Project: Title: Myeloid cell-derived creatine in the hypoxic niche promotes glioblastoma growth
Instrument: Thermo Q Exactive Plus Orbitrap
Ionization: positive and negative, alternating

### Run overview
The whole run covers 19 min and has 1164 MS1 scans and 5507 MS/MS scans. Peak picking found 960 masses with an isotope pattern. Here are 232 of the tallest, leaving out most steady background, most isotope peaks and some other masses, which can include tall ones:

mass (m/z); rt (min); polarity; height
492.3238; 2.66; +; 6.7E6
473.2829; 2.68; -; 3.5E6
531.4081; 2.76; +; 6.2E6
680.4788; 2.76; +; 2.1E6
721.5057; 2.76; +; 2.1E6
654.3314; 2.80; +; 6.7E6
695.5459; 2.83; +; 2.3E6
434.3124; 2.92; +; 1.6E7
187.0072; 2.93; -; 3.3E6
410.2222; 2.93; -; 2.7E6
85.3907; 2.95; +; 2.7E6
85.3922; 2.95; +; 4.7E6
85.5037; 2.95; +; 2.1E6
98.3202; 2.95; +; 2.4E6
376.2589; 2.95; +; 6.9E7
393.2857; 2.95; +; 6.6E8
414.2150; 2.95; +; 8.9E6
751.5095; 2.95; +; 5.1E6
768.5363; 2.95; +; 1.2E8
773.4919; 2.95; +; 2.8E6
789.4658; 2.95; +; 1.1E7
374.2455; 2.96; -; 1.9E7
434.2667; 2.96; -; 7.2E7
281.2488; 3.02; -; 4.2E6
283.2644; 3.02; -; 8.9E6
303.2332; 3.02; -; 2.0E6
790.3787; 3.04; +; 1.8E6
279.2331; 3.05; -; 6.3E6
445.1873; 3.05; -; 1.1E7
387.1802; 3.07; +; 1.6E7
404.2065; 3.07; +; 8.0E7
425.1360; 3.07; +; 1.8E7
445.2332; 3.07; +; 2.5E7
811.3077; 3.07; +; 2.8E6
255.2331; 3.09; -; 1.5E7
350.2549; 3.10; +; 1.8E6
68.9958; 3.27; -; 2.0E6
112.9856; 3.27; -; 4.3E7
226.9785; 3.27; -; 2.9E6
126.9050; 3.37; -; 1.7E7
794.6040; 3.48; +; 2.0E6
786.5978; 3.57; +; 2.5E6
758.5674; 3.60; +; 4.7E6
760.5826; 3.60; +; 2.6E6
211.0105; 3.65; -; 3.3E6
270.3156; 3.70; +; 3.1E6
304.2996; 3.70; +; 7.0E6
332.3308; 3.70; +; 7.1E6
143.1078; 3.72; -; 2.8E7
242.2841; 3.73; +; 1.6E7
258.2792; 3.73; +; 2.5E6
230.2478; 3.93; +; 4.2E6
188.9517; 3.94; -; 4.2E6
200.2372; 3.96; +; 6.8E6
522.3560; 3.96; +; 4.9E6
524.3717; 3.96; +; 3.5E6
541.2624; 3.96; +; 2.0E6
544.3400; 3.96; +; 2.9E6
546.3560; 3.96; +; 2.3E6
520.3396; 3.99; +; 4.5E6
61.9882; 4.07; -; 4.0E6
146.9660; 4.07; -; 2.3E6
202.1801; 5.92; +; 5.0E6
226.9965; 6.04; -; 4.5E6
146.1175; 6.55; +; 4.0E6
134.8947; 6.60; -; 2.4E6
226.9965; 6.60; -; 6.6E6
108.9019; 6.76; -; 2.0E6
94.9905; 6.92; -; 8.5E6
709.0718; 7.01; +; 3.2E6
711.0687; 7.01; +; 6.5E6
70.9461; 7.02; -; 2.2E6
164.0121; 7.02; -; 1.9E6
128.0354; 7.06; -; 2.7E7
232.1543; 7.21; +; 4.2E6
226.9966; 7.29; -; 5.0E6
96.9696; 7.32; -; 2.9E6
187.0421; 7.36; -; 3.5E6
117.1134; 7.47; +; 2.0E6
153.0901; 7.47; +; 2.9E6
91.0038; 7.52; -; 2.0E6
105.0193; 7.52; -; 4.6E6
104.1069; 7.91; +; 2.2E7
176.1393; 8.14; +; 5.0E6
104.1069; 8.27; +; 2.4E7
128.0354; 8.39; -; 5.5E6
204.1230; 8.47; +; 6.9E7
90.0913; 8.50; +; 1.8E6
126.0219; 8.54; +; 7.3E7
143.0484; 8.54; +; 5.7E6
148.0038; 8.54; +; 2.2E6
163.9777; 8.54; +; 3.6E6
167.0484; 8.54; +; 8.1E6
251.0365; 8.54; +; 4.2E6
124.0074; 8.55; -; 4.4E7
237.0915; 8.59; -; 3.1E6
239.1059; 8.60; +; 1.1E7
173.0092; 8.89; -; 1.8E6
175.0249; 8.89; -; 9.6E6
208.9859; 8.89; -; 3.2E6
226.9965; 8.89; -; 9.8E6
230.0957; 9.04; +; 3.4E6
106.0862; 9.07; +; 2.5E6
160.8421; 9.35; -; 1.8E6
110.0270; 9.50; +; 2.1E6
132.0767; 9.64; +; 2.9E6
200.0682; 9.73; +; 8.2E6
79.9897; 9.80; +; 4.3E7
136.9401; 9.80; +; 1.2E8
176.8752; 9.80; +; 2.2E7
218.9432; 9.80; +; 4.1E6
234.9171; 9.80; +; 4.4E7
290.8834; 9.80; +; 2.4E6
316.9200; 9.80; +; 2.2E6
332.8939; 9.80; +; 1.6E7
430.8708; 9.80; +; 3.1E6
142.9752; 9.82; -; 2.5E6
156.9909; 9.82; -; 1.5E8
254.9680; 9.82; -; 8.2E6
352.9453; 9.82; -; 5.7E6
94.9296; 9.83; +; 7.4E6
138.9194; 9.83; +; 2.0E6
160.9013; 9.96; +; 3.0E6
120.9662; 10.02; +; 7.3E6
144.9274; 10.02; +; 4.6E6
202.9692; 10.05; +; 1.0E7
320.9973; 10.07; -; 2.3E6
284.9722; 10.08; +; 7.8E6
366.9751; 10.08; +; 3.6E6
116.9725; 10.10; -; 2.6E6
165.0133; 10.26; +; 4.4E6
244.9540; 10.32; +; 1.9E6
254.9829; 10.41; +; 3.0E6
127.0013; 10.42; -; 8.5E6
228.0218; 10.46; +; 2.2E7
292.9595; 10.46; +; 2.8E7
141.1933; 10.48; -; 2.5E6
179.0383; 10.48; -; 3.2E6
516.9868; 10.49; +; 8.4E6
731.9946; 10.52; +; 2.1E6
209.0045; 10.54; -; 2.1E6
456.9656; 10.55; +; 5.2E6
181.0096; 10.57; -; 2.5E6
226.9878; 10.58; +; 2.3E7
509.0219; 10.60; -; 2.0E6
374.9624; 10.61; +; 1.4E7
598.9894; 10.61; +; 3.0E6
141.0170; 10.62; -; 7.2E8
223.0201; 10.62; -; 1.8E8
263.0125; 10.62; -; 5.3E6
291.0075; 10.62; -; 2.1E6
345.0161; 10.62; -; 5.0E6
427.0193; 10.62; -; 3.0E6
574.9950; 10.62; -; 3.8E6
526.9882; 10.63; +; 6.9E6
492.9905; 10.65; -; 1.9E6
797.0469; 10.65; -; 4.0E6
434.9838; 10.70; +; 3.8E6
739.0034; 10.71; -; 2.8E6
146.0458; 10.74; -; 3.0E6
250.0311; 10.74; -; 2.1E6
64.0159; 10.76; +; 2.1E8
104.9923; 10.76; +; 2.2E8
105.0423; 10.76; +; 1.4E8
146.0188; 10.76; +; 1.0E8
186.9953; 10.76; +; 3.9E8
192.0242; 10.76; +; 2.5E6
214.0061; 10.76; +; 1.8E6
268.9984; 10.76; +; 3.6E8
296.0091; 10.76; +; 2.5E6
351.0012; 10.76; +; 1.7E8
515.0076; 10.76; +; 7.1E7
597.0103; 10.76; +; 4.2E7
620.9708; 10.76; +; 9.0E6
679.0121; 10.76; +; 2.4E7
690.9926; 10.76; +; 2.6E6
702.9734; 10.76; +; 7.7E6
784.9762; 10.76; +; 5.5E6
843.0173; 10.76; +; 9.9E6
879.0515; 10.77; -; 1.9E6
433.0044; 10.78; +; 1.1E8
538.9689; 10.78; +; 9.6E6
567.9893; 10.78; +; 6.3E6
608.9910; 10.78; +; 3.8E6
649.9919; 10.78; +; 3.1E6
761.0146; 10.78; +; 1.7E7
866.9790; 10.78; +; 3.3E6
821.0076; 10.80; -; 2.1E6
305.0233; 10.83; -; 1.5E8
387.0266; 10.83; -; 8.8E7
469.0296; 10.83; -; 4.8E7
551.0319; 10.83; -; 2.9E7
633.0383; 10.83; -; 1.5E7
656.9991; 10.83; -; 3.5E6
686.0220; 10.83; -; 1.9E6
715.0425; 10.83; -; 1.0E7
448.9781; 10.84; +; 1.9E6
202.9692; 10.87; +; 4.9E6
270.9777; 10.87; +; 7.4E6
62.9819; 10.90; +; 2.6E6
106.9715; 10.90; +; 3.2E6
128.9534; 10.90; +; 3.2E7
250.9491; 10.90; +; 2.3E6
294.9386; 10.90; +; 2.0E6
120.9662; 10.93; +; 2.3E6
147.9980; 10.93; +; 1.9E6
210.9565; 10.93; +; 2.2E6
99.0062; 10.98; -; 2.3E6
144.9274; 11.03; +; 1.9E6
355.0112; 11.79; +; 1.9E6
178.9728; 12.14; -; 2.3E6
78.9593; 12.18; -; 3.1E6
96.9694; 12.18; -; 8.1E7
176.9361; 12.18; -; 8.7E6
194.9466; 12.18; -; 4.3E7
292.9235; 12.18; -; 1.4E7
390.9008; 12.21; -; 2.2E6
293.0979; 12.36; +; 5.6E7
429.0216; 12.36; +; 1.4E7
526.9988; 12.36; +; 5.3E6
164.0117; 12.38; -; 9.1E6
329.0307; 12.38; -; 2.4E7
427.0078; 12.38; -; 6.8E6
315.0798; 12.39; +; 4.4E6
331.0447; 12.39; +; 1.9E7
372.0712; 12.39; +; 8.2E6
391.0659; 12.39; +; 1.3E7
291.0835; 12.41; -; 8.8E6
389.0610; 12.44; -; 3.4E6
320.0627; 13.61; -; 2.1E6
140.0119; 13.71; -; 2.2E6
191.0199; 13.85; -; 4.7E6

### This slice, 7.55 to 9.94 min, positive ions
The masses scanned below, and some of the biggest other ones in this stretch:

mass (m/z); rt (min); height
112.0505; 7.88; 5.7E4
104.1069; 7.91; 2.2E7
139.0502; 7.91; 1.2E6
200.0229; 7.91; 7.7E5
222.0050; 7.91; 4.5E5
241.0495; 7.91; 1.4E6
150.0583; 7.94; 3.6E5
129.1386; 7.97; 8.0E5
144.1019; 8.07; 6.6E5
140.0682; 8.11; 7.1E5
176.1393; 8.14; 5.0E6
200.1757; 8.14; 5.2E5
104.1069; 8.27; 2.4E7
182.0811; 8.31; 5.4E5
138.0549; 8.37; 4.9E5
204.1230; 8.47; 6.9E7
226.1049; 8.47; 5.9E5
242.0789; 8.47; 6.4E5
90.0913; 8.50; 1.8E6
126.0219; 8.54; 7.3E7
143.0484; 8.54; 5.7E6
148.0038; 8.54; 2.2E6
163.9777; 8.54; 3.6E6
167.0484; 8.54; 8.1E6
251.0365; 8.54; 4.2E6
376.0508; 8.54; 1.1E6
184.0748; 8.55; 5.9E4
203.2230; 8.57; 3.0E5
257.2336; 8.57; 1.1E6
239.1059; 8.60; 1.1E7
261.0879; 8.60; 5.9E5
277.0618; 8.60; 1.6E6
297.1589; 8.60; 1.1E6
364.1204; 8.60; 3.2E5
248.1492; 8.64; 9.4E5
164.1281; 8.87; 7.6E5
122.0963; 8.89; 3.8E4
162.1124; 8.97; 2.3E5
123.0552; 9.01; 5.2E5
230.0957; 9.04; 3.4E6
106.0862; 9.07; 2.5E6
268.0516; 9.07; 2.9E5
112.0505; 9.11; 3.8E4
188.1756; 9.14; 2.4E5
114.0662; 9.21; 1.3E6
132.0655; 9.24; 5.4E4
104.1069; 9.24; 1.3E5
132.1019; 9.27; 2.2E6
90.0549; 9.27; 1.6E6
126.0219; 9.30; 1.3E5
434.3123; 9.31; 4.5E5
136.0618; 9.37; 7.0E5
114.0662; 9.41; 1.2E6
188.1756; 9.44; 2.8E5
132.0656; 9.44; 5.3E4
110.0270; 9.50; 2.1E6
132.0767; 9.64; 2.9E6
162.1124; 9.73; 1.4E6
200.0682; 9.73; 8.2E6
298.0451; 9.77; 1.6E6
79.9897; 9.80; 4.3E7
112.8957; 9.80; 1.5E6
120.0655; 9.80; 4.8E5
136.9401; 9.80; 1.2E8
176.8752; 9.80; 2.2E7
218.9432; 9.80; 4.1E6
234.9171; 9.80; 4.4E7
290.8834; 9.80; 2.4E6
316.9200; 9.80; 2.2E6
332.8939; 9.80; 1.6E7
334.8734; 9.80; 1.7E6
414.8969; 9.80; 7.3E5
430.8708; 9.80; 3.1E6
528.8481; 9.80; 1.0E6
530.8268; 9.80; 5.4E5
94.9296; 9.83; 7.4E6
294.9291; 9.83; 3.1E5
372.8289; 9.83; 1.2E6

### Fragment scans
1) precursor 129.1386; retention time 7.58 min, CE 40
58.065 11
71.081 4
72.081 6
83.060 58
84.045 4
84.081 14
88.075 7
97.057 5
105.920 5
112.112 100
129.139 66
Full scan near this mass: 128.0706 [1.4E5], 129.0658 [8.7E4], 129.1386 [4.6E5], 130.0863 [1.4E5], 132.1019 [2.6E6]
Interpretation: Likely formula C7H16N2 ([M+H]+, ion C7H17N2+). (p = 0.90).
Peak assignments:
- 58.065: C3H8N+ (C4H9N lost)
- 72.081: C4H10N+ (C3H7N lost)
- 84.081: C5H10N+ (C2H7N lost)
- 112.112: C7H14N+ (NH3 lost)
- 129.139: C7H17N2+ (precursor)
Ranked candidates for C7H16N2 [M+H]+:
- 11% 3-pyrrolidin-1-ylpropan-1-amine, NCCCN1CCCC1
- 89% none of these

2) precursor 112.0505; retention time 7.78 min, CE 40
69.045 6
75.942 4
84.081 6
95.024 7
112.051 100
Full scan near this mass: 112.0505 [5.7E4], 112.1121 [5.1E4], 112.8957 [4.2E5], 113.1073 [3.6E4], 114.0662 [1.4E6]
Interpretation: Likely formula C4H5N3O ([M+H]+, ion C4H6N3O+). (p = 0.90).
Peak assignments:
- 69.045: C3H5N2+ (HNCO lost)
- 95.024: C4H3N2O+ (NH3 lost)
- 112.051: C4H6N3O+ (precursor)
Ranked candidates for C4H5N3O [M+H]+:
- 41% Cytosine, N=c1ccnc(O)[nH]1
- 59% none of these

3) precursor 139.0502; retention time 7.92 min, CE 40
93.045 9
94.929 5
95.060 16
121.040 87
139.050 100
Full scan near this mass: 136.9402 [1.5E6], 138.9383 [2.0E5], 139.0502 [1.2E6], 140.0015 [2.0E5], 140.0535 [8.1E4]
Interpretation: Likely Urocanic acid, O=C(O)C=Cc1cnc[nH]1 (C6H6N2O2, [M+H]+). (p = 0.81).
Peak assignments:
- 93.045: C5H5N2+ (CH2O2 lost)
- 95.060: C5H7N2+ (CO2 lost)
- 121.040: C6H5N2O+ (H2O lost)
- 139.050: C6H7N2O2+ (precursor)
Ranked candidates for C6H6N2O2 [M+H]+:
- 81% Urocanic acid, O=C(O)C=Cc1cnc[nH]1
- 19% none of these

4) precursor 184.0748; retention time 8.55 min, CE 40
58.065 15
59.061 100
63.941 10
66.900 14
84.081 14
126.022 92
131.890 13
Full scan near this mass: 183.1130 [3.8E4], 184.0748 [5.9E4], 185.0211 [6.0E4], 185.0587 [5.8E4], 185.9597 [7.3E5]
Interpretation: Composition C4H14N3O3S+; not identified further. This ion alone may not settle the call. (p = 0.98).
Peak assignments:
- 58.065: C3H8N+
- 59.061: C2H7N2+
- 126.022: C2H8NO3S+ (C2H6N2 lost)

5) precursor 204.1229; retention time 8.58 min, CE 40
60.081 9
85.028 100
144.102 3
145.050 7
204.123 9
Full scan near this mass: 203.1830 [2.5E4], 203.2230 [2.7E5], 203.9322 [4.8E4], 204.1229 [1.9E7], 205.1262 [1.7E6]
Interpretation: Composition C9H18NO4+; not identified further. (p = 1.00). Class: Carboxylic acids and derivatives.
Peak assignments:
- 60.081: C3H10N+
- 85.028: C4H5O2+
- 145.050: C6H9O4+ (C3H9N lost)
- 204.123: C9H18NO4+ (precursor)

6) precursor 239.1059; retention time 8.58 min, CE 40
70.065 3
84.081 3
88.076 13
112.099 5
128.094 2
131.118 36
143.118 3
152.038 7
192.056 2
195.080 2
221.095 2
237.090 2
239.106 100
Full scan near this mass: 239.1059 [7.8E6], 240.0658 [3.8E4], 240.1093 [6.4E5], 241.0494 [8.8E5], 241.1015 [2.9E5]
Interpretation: Neutral formula C8H18N2O4S ([M+H]+); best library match 4-(2-Hydroxyethyl)-1-piperazineethanesulfonic acid, SMILES C(CS(=O)(=O)[O-])N1CC[NH+](CCO)CC1. Isomers are not excluded.
Peak assignments:
- 70.065: C4H8N+
- 84.081: C5H10N+
- 88.076: C4H10NO+
- 131.118: C6H15N2O+
- 143.118: C7H15N2O+ (CH4O3S lost)
- 152.038: C4H10NO3S+ (C4H9NO lost)
- 195.080: C6H15N2O3S+ (C2H4O lost)
- 221.095: C8H17N2O3S+ (H2O lost)
- 239.106: C8H19N2O4S+ (precursor)

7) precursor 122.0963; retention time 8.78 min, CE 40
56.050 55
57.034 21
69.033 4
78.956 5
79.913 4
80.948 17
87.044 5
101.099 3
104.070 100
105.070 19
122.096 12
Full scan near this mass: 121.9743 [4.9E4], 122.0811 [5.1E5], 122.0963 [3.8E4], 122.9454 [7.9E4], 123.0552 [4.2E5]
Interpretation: Composition C8H12N+; not identified further. The spectrum may be mixed.

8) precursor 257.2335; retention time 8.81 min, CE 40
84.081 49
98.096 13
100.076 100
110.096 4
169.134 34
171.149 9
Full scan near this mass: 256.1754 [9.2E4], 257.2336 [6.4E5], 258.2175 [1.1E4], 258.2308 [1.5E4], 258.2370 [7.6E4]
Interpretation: Likely formula C13H28N4O ([M+H]+, ion C13H29N4O+). (p = 0.74).
Peak assignments:
- 84.081: C5H10N+
- 98.096: C6H12N+
- 100.076: C5H10NO+
- 169.134: C9H17N2O+ (C4H12N2 lost)
- 171.149: C9H19N2O+ (C4H10N2 lost)

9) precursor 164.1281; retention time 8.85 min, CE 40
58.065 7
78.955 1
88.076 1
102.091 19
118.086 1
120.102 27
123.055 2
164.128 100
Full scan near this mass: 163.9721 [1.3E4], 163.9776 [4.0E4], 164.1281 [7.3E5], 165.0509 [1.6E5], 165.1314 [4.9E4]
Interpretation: Composition C7H18NO3+; not identified further. (p = 1.00). Class: Organonitrogen compounds.
Peak assignments:
- 58.065: C3H8N+
- 88.076: C4H10NO+ (C3H8O2 lost)
- 102.091: C5H12NO+ (C2H6O2 lost)
- 120.102: C5H14NO2+ (C2H4O lost)
- 164.128: C7H18NO3+ (precursor)

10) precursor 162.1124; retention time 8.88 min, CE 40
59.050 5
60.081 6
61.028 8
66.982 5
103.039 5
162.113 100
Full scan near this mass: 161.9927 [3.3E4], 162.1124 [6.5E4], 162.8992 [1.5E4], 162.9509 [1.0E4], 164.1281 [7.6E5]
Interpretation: Composition C7H16NO3+; not identified further. (p = 1.00).
Peak assignments:
- 59.050: C3H7O+
- 60.081: C3H10N+
- 61.028: C2H5O2+
- 103.039: C4H7O3+ (C3H9N lost)
- 162.113: C7H16NO3+ (precursor)

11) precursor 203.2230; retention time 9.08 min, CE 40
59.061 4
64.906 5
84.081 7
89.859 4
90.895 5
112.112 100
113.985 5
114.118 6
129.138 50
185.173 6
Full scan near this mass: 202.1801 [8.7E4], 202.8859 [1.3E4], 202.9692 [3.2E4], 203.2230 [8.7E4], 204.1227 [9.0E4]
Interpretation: Ion formula probably C10H27N4+. This spectrum alone may not be enough to confirm it. Much of the strong signal is not assigned to this ion.

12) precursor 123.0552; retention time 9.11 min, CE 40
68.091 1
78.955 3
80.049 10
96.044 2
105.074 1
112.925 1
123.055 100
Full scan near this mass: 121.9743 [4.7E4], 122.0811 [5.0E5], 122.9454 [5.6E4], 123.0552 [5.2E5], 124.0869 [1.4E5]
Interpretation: Likely Nicotinamide, NC(=O)c1cccnc1 or a close isomer (C6H6N2O, [M+H]+). (p = 0.73).
Peak assignments:
- 80.049: C5H6N+ (HNCO lost)
- 96.044: C5H6NO+ (HCN lost)
- 123.055: C6H7N2O+ (precursor)
Ranked candidates for C6H6N2O [M+H]+:
- 45% Nicotinamide, NC(=O)c1cccnc1
- 55% none of these

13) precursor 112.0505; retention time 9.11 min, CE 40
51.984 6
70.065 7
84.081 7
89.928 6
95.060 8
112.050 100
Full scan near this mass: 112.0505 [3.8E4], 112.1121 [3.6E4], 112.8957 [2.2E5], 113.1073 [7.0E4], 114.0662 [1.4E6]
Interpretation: Ion formula probably C4H6N3O+. The spectrum may be mixed.

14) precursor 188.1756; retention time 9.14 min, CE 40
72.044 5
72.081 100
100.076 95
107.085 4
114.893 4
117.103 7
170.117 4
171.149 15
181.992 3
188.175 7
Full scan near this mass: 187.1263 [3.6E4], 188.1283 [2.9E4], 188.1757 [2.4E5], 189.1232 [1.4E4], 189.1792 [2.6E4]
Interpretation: Likely N8-Acetylspermidine, CC(=O)NCCCCNCCCN or a close isomer (C9H21N3O, [M+H]+). (p = 0.70). Class: Carboximidic acids and derivatives.
Peak assignments:
- 72.044: C3H6NO+
- 72.081: C4H10N+
- 100.076: C5H10NO+ (C4H12N2 lost)
- 117.103: C5H13N2O+ (C4H9N lost)
- 171.149: C9H19N2O+ (NH3 lost)
- 188.175: C9H22N3O+ (precursor)

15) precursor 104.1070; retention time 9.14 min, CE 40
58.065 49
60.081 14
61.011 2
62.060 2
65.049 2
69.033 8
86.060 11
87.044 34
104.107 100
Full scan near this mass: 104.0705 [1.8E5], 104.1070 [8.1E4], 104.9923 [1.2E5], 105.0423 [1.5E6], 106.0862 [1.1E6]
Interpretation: [M]+ of C5H14NO; best candidate, uncertain: Choline, C[N+](C)(C)CCO. (p = 0.59) Class: Organonitrogen compounds. The spectrum may be mixed.
Peak assignments:
- 58.065: C3H8N+ (C2H6O lost)
- 60.081: C3H10N+ (C2H4O lost)
- 62.060: C2H8NO+ (C3H6 lost)
- 104.107: C5H14NO+ (precursor)
Ranked candidates for C5H14NO [M]+:
- 59% Choline, C[N+](C)(C)CCO
- 41% none of these

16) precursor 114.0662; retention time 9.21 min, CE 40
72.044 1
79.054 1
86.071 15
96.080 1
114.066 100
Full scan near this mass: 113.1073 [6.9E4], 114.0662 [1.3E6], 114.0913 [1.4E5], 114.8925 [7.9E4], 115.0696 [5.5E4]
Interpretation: Likely formula C4H7N3O ([M+H]+, ion C4H8N3O+). (p = 0.89).
Peak assignments:
- 72.044: C3H6NO+ (CH2N2 lost)
- 86.071: C3H8N3+ (CO lost)
- 114.066: C4H8N3O+ (precursor)
Ranked candidates for C4H7N3O [M+H]+:
- 14% Creatinine, Cn1cc(O)nc1N
- 86% none of these

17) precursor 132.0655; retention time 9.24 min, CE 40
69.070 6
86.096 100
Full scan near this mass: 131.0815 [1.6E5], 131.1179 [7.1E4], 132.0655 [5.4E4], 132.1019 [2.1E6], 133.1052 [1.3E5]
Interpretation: Ion formula probably C5H10NO3+. This spectrum alone may not be enough to confirm it. Much of the strong signal is not assigned to this ion. The spectrum may be mixed.

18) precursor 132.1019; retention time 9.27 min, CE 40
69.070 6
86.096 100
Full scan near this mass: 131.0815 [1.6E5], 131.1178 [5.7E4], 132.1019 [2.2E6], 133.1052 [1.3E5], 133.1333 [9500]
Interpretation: [M+H]+ of C6H13NO2; a weak lead is Isoleucine, CCC(C)C(N)C(=O)O or something close to it. (p = 0.53). Class: Carboxylic acids and derivatives.
Peak assignments:
- 69.070: C5H9+ (CH5NO2 lost)
- 86.096: C5H12N+ (CH2O2 lost)

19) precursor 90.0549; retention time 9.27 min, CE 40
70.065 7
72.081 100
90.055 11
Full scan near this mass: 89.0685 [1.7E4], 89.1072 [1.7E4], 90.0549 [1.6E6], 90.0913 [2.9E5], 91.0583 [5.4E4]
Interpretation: Composition C3H8NO2+; not identified further. Much of the strong signal is not assigned to this ion.

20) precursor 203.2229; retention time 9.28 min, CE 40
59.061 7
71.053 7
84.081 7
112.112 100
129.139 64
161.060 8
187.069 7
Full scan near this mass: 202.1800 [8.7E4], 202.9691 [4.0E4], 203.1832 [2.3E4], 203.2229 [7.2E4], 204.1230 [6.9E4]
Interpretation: Composition C10H27N4+; not identified further. A better scan would help confirm this. Much of the strong signal is not assigned to this ion.

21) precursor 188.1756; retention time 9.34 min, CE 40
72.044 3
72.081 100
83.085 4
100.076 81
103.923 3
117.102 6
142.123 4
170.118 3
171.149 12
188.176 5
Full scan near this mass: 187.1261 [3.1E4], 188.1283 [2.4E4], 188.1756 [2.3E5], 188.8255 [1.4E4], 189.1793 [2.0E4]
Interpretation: Likely N8-Acetylspermidine, CC(=O)NCCCCNCCCN or a close isomer (C9H21N3O, [M+H]+). (p = 0.70). Class: Carboximidic acids and derivatives.
Peak assignments:
- 72.081: C4H10N+
- 100.076: C5H10NO+ (C4H12N2 lost)
- 117.102: C5H13N2O+ (C4H9N lost)
- 171.149: C9H19N2O+ (NH3 lost)
- 188.176: C9H22N3O+ (precursor)

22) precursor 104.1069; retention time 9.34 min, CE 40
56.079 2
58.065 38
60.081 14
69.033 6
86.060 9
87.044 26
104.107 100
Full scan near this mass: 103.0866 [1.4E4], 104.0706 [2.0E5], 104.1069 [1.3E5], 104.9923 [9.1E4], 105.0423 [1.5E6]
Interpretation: [M]+ of C5H14NO; best candidate, uncertain: Choline, C[N+](C)(C)CCO. (p = 0.60) Class: Organonitrogen compounds. The spectrum may be mixed.
Peak assignments:
- 58.065: C3H8N+ (C2H6O lost)
- 60.081: C3H10N+ (C2H4O lost)
- 104.107: C5H14NO+ (precursor)
Ranked candidates for C5H14NO [M]+:
- 60% Choline, C[N+](C)(C)CCO
- 40% none of these

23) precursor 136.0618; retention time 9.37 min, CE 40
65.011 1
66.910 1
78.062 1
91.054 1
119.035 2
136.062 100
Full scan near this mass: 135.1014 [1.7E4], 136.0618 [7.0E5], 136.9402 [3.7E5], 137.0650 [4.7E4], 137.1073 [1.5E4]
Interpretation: Composition C5H6N5+; not identified further.

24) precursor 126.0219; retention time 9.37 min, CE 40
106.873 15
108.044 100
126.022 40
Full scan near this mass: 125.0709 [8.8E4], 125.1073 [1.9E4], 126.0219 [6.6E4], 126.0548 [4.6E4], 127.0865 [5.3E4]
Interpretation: Composition C2H8NO3S+; not identified further. A better scan would help confirm this. The spectrum may be mixed.

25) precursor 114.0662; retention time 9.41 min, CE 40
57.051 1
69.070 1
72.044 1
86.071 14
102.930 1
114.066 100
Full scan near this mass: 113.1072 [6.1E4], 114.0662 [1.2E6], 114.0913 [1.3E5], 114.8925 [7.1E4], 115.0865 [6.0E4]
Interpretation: Likely formula C4H7N3O ([M+H]+, ion C4H8N3O+). (p = 0.89).
Peak assignments:
- 72.044: C3H6NO+ (CH2N2 lost)
- 86.071: C3H8N3+ (CO lost)
- 114.066: C4H8N3O+ (precursor)
Ranked candidates for C4H7N3O [M+H]+:
- 14% Creatinine, Cn1cc(O)nc1N
- 86% none of these

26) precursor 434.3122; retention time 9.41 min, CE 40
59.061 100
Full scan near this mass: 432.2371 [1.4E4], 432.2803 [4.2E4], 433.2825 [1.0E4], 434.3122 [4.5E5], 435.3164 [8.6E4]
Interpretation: Ion formula probably C23H40N5O3+. This ion alone may not settle the call. (p = 0.59).
Peak assignments:
- 59.061: C2H7N2+

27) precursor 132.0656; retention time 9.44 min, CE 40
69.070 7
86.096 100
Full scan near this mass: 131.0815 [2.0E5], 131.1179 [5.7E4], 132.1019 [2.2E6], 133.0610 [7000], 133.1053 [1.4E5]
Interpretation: Composition C5H10NO3+; not identified further. A better scan would help confirm this. Much of the strong signal is not assigned to this ion. The spectrum may be mixed.

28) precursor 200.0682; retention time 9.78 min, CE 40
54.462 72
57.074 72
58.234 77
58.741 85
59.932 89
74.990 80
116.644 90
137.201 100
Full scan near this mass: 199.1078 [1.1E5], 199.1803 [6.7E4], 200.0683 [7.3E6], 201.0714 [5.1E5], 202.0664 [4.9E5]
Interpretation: Composition C7H15KNO3+; not identified further. This ion alone may not settle the call. Much of the strong signal is not assigned to this ion.

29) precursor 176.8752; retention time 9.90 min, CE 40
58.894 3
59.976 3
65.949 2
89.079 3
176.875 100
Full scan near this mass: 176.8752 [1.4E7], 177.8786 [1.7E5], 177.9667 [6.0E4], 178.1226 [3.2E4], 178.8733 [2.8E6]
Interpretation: Reads as inorganic or metal-containing ion. (p = 0.65)

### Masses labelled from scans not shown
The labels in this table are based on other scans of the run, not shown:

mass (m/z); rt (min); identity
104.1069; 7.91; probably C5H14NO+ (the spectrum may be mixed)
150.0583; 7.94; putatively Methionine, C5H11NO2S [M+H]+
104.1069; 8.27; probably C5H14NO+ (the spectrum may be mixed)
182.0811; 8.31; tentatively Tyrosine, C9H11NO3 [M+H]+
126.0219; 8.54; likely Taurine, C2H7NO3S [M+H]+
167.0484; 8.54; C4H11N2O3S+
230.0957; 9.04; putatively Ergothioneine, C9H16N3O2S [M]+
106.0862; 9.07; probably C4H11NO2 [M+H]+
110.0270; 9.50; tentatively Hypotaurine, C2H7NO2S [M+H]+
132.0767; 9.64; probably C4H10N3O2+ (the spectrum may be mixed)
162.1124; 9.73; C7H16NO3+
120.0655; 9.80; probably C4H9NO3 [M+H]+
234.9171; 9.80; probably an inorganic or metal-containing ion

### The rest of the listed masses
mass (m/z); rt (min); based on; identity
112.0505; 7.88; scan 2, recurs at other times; probably C4H5N3O [M+H]+ (perhaps background, or a peak's tail)
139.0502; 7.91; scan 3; likely Urocanic acid, C6H6N2O2 [M+H]+
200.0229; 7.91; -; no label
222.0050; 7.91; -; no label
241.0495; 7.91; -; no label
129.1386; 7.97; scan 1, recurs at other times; probably C7H16N2 [M+H]+ (perhaps background, or a peak's tail)
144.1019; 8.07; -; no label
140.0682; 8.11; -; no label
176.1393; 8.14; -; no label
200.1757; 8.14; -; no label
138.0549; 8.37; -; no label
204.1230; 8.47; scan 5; C9H18NO4+, which with 226.1049 and 242.0789 fits [M+H]+ of C9H17NO4
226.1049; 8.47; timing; probably [M+Na]+ of the molecule that gives 204.1230 (C9H17NO4)
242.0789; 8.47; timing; probably [M+K]+ of the molecule that gives 204.1230 (C9H17NO4)
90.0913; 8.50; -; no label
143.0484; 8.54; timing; probably [M+NH4]+ of the molecule that gives 126.0219 (likely Taurine)
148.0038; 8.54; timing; probably [M+Na]+ of the molecule that gives 126.0219 (likely Taurine)
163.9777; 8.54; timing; probably [M+K]+ of the molecule that gives 126.0219 (likely Taurine)
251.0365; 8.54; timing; probably [2M+H]+ of the molecule that gives 126.0219 (likely Taurine)
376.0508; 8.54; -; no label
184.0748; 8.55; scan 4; probably C4H14N3O3S+
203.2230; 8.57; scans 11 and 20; tentatively C10H27N4+ (the spectrum may be mixed)
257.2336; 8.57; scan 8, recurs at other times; probably C13H28N4O [M+H]+ (perhaps background, or a peak's tail)
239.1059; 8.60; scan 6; putatively 4-(2-Hydroxyethyl)-1-piperazineethanesulfonic acid, C8H18N2O4S [M+H]+, usually a lab contaminant
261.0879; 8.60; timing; probably [M+Na]+ of the molecule that gives 239.1059 (C8H18N2O4S), usually a lab contaminant
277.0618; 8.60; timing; probably [M+K]+ of the molecule that gives 239.1059 (C8H18N2O4S), usually a lab contaminant
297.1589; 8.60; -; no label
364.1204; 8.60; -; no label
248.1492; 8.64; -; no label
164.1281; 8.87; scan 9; C7H18NO3+
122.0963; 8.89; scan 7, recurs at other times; probably C8H12N+ (the spectrum may be mixed) (perhaps background, or a peak's tail)
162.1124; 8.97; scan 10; C7H16NO3+
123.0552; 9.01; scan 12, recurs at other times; likely Nicotinamide or an isomer, C6H6N2O [M+H]+ (perhaps background, or a peak's tail)
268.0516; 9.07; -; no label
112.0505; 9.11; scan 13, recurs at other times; tentatively C4H6N3O+ (the spectrum may be mixed) (perhaps background, or a peak's tail)
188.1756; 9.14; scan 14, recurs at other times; likely N8-Acetylspermidine or an isomer, C9H21N3O [M+H]+ (perhaps background, or a peak's tail)
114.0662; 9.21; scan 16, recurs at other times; probably C4H7N3O [M+H]+ (perhaps background, or a peak's tail)
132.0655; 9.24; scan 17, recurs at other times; tentatively C5H10NO3+ (the spectrum may be mixed) (perhaps background, or a peak's tail)
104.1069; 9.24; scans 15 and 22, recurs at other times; tentatively Choline, C5H14NO [M]+ (the spectrum may be mixed) (perhaps background, or a peak's tail)
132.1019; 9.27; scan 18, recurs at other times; tentatively Isoleucine or an isomer, C6H13NO2 [M+H]+ (perhaps background, or a peak's tail)
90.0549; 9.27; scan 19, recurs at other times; probably C3H8NO2+ (the spectrum may be mixed) (perhaps background, or a peak's tail)
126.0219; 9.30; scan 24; probably C2H8NO3S+ (the spectrum may be mixed)
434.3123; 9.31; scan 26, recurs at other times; tentatively C23H40N5O3+ (perhaps background, or a peak's tail)
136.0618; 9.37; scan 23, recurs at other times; probably C5H6N5+ (perhaps background, or a peak's tail)
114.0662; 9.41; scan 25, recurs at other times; probably C4H7N3O [M+H]+ (perhaps background, or a peak's tail)
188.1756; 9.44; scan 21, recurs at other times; likely N8-Acetylspermidine or an isomer, C9H21N3O [M+H]+ (perhaps background, or a peak's tail)
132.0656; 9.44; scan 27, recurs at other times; probably C5H10NO3+ (the spectrum may be mixed) (perhaps background, or a peak's tail)
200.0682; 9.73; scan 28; probably C7H15KNO3+ (the spectrum may be mixed)
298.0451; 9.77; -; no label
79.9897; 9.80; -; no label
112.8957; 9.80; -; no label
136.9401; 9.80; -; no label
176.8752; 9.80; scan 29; probably an inorganic or metal-containing ion
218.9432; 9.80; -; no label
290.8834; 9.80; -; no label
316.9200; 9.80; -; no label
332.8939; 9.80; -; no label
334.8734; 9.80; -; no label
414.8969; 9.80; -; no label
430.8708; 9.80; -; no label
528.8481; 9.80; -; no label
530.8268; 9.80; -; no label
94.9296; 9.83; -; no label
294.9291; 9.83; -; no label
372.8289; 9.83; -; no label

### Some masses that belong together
- At 8.47 min, 3 masses probably come from one molecule, C9H17NO4: 204.1230 [M+H]+, 226.1049 [M+Na]+ and 242.0789 [M+K]+.
- At 8.54 min, 5 masses probably come from one molecule, likely Taurine (C2H7NO3S): 126.0219 [M+H]+, 148.0038 [M+Na]+, 143.0484 [M+NH4]+, 163.9777 [M+K]+ and 251.0365 [2M+H]+.
- At 8.60 min, 3 masses probably come from one molecule, putatively 4-(2-Hydroxyethyl)-1-piperazineethanesulfonic acid (C8H18N2O4S), usually a lab contaminant: 239.1059 [M+H]+, 261.0879 [M+Na]+ and 277.0618 [M+K]+.